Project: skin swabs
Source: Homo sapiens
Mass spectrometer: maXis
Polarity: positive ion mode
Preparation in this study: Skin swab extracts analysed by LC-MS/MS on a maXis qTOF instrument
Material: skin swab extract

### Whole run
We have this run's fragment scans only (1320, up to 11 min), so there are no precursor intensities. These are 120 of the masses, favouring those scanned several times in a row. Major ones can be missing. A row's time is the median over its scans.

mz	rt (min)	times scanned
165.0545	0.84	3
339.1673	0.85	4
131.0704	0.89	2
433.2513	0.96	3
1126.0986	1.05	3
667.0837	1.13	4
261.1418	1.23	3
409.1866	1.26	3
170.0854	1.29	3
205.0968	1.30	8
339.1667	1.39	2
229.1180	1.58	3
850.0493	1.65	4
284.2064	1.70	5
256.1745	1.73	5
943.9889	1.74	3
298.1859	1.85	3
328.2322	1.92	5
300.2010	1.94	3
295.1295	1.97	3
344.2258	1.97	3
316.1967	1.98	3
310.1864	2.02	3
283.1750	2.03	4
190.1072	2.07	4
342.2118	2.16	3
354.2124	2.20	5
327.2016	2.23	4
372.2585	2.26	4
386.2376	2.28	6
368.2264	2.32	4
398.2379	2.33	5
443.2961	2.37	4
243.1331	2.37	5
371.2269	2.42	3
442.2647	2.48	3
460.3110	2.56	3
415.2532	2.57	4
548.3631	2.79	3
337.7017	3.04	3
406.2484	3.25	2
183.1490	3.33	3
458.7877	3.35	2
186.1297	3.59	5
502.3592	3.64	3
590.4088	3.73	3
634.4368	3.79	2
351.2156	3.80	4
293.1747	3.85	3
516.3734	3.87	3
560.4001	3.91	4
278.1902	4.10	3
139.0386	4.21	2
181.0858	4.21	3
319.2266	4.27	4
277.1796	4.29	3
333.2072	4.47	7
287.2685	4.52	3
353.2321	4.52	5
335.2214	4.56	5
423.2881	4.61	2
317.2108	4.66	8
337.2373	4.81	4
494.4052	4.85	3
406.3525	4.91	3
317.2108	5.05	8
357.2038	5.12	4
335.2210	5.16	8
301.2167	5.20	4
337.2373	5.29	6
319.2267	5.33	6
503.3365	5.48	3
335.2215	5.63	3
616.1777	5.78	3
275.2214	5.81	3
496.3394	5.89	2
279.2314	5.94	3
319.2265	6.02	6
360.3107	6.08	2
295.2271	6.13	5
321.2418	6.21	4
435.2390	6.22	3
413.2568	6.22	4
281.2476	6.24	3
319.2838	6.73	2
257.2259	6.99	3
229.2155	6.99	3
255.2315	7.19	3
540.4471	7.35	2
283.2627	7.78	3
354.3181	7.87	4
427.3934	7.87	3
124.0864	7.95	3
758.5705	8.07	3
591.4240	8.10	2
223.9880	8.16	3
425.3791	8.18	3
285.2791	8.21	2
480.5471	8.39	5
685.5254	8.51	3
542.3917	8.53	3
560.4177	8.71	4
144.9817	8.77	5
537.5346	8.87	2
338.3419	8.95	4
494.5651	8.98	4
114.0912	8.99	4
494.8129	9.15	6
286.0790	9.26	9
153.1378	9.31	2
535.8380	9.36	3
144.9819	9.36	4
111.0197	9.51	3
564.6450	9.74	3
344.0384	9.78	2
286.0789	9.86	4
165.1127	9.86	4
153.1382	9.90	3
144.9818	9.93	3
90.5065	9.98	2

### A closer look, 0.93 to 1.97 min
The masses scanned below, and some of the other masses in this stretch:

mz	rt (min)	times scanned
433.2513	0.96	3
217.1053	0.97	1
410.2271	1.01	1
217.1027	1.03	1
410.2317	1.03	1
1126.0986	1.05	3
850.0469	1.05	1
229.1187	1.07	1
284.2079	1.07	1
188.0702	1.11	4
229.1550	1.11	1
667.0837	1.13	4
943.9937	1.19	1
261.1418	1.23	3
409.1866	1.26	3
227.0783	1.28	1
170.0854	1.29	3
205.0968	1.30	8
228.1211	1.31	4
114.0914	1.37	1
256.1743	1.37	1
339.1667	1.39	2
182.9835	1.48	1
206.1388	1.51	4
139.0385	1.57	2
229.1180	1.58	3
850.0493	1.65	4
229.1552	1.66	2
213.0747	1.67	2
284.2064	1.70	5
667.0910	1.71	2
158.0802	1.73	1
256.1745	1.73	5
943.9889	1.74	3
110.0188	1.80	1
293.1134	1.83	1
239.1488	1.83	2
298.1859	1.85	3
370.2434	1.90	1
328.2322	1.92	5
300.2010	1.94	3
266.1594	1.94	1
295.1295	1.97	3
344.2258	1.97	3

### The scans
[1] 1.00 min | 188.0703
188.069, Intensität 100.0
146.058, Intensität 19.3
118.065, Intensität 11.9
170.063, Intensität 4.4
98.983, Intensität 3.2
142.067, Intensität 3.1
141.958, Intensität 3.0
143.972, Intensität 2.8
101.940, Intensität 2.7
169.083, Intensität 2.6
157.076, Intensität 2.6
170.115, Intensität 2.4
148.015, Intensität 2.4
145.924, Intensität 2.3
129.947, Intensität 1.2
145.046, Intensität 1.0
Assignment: Composition C11H10NO2+; not identified further.

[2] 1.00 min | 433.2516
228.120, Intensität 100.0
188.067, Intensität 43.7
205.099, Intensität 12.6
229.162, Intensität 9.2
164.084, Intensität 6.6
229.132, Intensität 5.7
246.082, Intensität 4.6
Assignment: [2M+Na]+ of C9H19NO4; best candidate, uncertain: Dexpanthenol, CC(C)(CO)C(O)C(=O)NCCCO. This ion alone may not settle the call.
Fragment ions: m/z 228.120 C9H19NNaO4+

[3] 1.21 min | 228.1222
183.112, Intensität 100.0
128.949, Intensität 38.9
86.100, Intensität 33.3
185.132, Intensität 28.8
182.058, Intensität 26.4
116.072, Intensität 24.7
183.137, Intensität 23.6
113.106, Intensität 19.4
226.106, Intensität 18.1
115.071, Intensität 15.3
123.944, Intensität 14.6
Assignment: Small ions: 116.072 C5H10NO2+, 113.106 C6H13N2+.

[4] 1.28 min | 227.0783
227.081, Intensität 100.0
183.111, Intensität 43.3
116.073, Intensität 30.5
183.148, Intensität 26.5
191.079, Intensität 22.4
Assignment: Composition C11H12N2NaO2+; not identified further. This ion alone may not settle the call.

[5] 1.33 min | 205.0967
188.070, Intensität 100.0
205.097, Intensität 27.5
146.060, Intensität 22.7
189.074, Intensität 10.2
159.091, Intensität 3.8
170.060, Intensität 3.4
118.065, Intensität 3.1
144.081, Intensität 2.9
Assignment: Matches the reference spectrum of Tryptophan. Formula C11H12N2O2, ion [M+H]+, structure NC(Cc1c[nH]c2ccccc12)C(=O)O. Alternative with the same formula: O=C(O)CNCc1c[nH]c2ccccc12.
Fragment ions: m/z 118.065 C8H8N+; m/z 144.081 C10H10N+; m/z 146.060 C9H8NO+; m/z 159.091 C10H11N2+; m/z 170.060 C11H8NO+; m/z 188.070 C11H10NO2+; m/z 205.097 C11H13N2O2+ precursor

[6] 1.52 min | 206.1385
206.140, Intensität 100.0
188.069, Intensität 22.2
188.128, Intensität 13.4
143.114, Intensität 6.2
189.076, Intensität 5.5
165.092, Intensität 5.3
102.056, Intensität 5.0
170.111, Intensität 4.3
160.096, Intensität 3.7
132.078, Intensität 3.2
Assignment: Best ion formula, uncertain: C9H20NO4+.

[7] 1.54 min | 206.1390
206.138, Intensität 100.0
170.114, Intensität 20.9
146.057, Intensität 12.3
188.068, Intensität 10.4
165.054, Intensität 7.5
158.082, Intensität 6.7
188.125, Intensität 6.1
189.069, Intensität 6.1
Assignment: Best ion formula, uncertain: C9H20NO4+.

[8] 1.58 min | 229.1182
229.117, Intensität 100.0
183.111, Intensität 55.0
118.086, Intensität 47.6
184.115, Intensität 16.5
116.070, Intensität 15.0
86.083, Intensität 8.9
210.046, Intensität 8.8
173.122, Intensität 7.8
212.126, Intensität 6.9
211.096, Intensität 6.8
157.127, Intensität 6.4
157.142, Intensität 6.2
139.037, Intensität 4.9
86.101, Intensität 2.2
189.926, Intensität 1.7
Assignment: C10H17N2O4+; most likely C10H16N2O4 as [M+H]+. No structure assigned. Likely class: Carboxylic acids and derivatives. A better scan would help confirm this.
Fragment ions: m/z 116.070 C5H10NO2+; m/z 118.086 C5H12NO2+; m/z 183.111 C9H15N2O2+; m/z 229.117 C10H17N2O4+ precursor
Candidates for C10H16N2O4 [M+H]+, with the chance of each: 0.28 Pyroglutamylvaline, CC(C)C(NC(=O)C1CCC(=O)N1)C(=O)O; 0.10 3-(3,6-dioxo-5-propan-2-ylpiperazin-2-yl)propanoic acid, CC(C)C1NC(=O)C(CCC(=O)O)NC1=O; 0.62 something else

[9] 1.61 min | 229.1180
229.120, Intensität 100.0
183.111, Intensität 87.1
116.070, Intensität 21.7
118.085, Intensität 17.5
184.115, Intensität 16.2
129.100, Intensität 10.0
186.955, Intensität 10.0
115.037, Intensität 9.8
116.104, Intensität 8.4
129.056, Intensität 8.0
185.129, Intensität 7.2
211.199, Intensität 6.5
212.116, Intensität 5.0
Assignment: C10H17N2O4+; most likely C10H16N2O4 as [M+H]+. No structure assigned.
Fragment ions: m/z 116.070 C5H10NO2+; m/z 118.085 C5H12NO2+; m/z 129.056 C6H9O3+; m/z 129.100 C6H13N2O+; m/z 183.111 C9H15N2O2+; m/z 185.129 C9H17N2O2+; m/z 229.120 C10H17N2O4+ precursor
Candidates for C10H16N2O4 [M+H]+, with the chance of each: 0.25 Pyroglutamylvaline, CC(C)C(NC(=O)C1CCC(=O)N1)C(=O)O; 0.75 something else

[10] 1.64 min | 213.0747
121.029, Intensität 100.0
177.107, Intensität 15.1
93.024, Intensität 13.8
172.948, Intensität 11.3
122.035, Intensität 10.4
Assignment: Best ion formula, uncertain: C10H13O5+.
Fragment ions: m/z 121.029 C7H5O2+
Candidates for C10H12O5 [M+H]+, with the chance of each: 0.37 2,3-dihydroxypropyl 2-hydroxybenzoate, O=C(OCC(O)CO)c1ccccc1O; 0.63 something else

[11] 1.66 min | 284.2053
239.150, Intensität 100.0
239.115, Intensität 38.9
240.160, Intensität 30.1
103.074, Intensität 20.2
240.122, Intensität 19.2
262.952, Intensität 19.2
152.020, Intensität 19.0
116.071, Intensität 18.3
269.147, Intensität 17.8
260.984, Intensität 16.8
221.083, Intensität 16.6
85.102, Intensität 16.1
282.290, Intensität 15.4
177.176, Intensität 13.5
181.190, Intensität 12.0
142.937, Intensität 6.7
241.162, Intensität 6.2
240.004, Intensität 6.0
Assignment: Best ion formula, uncertain: C12H30NO6+. A better scan would help confirm this.

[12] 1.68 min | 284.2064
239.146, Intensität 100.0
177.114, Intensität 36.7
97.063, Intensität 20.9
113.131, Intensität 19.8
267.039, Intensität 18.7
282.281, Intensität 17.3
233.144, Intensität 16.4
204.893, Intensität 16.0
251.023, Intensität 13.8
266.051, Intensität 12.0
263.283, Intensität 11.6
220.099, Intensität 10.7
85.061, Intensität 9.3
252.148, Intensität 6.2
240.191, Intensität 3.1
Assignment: Precursor loses C2H7N to 239.146. Small ions: 113.131 C8H17+.

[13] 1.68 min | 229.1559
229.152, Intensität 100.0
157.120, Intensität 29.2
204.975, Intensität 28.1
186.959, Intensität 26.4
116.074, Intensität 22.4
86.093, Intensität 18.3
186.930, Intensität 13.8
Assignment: Best ion formula, uncertain: C11H21N2O3+. A better scan would help confirm this.

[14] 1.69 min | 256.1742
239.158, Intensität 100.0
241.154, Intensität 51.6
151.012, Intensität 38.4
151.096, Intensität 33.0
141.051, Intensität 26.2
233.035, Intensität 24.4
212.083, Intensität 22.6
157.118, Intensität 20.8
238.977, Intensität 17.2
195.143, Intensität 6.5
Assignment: Composition C10H26NO6+; not identified further. A better scan would help confirm this. Much of the strong signal is not assigned to this ion.

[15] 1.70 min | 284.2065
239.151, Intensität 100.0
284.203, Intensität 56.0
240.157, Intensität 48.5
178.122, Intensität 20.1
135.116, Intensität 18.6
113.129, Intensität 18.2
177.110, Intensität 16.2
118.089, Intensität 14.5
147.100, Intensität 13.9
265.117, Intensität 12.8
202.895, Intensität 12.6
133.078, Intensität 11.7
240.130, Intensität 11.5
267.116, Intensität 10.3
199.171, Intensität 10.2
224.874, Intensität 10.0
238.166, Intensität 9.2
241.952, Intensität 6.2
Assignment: Composition C12H30NO6+; not identified further. A better scan would help confirm this.

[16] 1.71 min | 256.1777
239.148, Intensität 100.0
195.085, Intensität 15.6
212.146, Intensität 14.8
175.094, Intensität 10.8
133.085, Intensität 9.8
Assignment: [M+NH4]+ of C10H22O6, probably pentaethylene glycol, OCCOCCOCCOCCOCCO. A better scan would help confirm this.
Fragment ions: m/z 133.085 C6H13O3+ from *CCOCCOCCO; m/z 175.094 C8H15O4+; m/z 239.148 C10H23O6+
Candidates for C10H22O6 [M+NH4]+, with the chance of each: 0.79 pentaethylene glycol, OCCOCCOCCOCCOCCO; 0.21 something else

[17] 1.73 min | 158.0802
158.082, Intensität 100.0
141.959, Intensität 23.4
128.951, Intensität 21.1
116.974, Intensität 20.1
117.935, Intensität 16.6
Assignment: Best ion formula, uncertain: C7H12NO3+. A better scan would help confirm this.

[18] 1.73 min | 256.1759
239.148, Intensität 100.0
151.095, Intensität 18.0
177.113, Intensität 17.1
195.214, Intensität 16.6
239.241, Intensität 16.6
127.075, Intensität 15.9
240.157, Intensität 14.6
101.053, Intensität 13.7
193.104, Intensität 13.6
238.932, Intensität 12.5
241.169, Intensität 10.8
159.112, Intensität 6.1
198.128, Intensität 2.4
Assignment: [M+NH4]+ of C10H22O6, probably pentaethylene glycol, OCCOCCOCCOCCOCCO. A better scan would help confirm this.
Fragment ions: m/z 127.075 C7H11O2+; m/z 151.095 C6H15O4+ from *OCCOCCOCCO; m/z 177.113 C8H17O4+ from *CCOCCOCCOCCO; m/z 239.148 C10H23O6+
Candidates for C10H22O6 [M+NH4]+, with the chance of each: 0.82 pentaethylene glycol, OCCOCCOCCOCCOCCO; 0.18 something else

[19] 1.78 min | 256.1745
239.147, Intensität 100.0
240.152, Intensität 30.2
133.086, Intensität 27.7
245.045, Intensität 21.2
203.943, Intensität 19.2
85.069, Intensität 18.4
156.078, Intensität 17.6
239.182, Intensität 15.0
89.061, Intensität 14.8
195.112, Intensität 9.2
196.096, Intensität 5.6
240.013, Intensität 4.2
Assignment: [M+NH4]+ of C10H22O6, probably pentaethylene glycol, OCCOCCOCCOCCOCCO.
Fragment ions: m/z 89.061 C4H9O2+ from *CCOCCO; m/z 133.086 C6H13O3+ from *CCOCCOCCO; m/z 239.147 C10H23O6+
Candidates for C10H22O6 [M+NH4]+, with the chance of each: 0.83 pentaethylene glycol, OCCOCCOCCOCCOCCO; 0.17 something else

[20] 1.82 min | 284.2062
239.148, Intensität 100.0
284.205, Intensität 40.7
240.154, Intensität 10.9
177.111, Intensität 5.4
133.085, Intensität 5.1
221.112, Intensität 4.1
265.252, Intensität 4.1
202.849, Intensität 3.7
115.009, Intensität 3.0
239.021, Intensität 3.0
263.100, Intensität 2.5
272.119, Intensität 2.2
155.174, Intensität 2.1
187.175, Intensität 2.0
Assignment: C12H30NO6+; most likely C12H26O6 as [M+NH4]+. No structure assigned. Likely class: Organooxygen compounds. A better scan would help confirm this.
Fragment ions: m/z 133.085 C6H13O3+; m/z 239.148 C10H23O6+; m/z 284.205 C12H30NO6+ precursor
Candidates for C12H26O6 [M+NH4]+, with the chance of each: 0.49 3,6,9,12,15-Pentaoxaheptadecan-1-ol, CCOCCOCCOCCOCCOCCO; 0.51 something else

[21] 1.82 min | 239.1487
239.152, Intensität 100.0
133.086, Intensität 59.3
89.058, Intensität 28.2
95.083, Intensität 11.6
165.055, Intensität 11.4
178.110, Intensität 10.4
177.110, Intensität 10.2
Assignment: [M+H]+ of C10H22O6, probably pentaethylene glycol, OCCOCCOCCOCCOCCO. Likely class: Organooxygen compounds.
Fragment ions: m/z 89.058 C4H9O2+ from *CCOCCO; m/z 133.086 C6H13O3+ from *CCOCCOCCO; m/z 177.110 C8H17O4+ from *CCOCCOCCOCCO
Candidates for C10H22O6 [M+H]+, with the chance of each: 0.86 pentaethylene glycol, OCCOCCOCCOCCOCCO; 0.14 something else

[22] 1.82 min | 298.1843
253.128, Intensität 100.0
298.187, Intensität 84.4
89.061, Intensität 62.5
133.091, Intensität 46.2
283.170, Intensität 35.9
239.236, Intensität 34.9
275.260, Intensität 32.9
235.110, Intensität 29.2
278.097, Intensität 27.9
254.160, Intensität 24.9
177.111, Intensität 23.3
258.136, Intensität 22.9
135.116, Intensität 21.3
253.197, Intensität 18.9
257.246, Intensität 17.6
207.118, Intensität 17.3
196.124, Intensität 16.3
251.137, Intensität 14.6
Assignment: Precursor loses C2H7N to 253.128. Small ions: 89.061 C4H9O2+.

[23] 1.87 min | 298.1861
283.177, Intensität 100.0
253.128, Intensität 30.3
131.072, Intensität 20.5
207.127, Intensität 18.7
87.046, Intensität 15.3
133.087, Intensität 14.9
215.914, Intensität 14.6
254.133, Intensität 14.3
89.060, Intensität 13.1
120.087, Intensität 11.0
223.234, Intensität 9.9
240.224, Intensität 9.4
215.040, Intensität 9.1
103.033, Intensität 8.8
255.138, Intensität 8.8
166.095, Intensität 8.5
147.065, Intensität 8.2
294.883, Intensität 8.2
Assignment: Precursor loses C2H7N to 253.128. Small ions: 89.060 C4H9O2+. Candidate ion formulas, none certain: C12H28NO7+ 0.27.

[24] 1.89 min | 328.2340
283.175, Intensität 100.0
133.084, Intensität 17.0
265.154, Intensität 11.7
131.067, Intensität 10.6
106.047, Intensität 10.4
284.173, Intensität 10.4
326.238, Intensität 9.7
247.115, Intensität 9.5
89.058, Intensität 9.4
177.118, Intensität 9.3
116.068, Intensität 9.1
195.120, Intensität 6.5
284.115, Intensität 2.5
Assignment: Precursor loses C2H7N to 283.175. Small ions: 89.058 C4H9O2+.

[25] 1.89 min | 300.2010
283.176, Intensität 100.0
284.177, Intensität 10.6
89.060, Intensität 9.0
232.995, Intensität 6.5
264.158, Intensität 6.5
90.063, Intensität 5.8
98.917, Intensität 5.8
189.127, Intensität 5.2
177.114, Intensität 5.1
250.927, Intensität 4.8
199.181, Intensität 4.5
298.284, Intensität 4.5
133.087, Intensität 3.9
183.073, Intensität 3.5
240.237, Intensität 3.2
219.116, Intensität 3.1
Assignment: Best ion formula, uncertain: C12H30NO7+. This ion alone may not settle the call.
Fragment ions: m/z 89.060 C4H9O2+; m/z 283.176 C12H27O7+

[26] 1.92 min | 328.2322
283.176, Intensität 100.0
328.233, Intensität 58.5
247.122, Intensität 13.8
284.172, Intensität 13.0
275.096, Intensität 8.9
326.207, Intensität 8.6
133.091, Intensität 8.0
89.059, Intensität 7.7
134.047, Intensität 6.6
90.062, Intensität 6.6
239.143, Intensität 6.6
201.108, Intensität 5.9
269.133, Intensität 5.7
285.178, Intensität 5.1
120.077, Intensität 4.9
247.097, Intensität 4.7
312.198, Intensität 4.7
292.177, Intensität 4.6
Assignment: Precursor loses C2H7N to 283.176. Small ions: 89.059 C4H9O2+.

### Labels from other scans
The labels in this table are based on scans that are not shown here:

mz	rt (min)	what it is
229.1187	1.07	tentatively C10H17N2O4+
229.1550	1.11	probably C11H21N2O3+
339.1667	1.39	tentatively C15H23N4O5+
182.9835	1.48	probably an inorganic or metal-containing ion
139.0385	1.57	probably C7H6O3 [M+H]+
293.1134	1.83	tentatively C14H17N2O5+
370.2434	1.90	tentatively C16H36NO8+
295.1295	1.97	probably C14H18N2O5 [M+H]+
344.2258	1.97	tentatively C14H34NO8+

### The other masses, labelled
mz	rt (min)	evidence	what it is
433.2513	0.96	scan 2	tentatively Dexpanthenol, C9H19NO4 [2M+Na]+
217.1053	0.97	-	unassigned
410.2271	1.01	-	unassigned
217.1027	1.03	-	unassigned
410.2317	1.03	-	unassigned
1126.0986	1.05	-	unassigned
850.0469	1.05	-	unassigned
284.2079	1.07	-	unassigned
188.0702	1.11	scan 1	probably C11H10NO2+
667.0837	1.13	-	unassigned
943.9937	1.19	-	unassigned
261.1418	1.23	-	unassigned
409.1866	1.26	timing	probably [2M+H]+ of the molecule that gives 205.0968 (putatively Tryptophan or an isomer)
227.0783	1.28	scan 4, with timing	probably [M+Na]+ of the molecule that gives 205.0968 (putatively Tryptophan or an isomer)
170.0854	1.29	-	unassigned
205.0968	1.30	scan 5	putatively Tryptophan or an isomer, C11H12N2O2 [M+H]+
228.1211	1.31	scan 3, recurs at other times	unassigned (perhaps background, or a peak's tail)
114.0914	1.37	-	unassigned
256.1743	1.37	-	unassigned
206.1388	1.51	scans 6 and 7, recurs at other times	tentatively C9H20NO4+ (perhaps background, or a peak's tail)
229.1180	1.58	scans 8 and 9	probably C10H16N2O4 [M+H]+
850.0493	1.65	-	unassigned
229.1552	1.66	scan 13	tentatively C11H21N2O3+
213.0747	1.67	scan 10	tentatively C10H13O5+
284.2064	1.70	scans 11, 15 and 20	probably C12H26O6 [M+NH4]+, in a PEG-type series, so probably a contaminant
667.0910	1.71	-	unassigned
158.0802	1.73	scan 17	tentatively C7H12NO3+
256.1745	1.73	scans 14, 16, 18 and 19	likely pentaethylene glycol, C10H22O6 [M+NH4]+, usually a lab contaminant
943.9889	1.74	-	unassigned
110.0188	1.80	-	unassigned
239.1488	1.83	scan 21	likely pentaethylene glycol, C10H22O6 [M+H]+, usually a lab contaminant
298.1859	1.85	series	probably an ethoxylated polymer, in a series 44.026 Da apart in neutral mass
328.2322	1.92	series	probably an ethoxylated polymer, in a series 44.026 Da apart in neutral mass
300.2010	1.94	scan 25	tentatively C12H30NO7+
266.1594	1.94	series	probably an ethoxylated polymer, in a series 44.026 Da apart in neutral mass

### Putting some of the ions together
- At 1.30 min, 3 masses probably come from one molecule, putatively Tryptophan or an isomer (C11H12N2O2): 205.0968 [M+H]+, 227.0783 [M+Na]+ and 409.1866 [2M+H]+.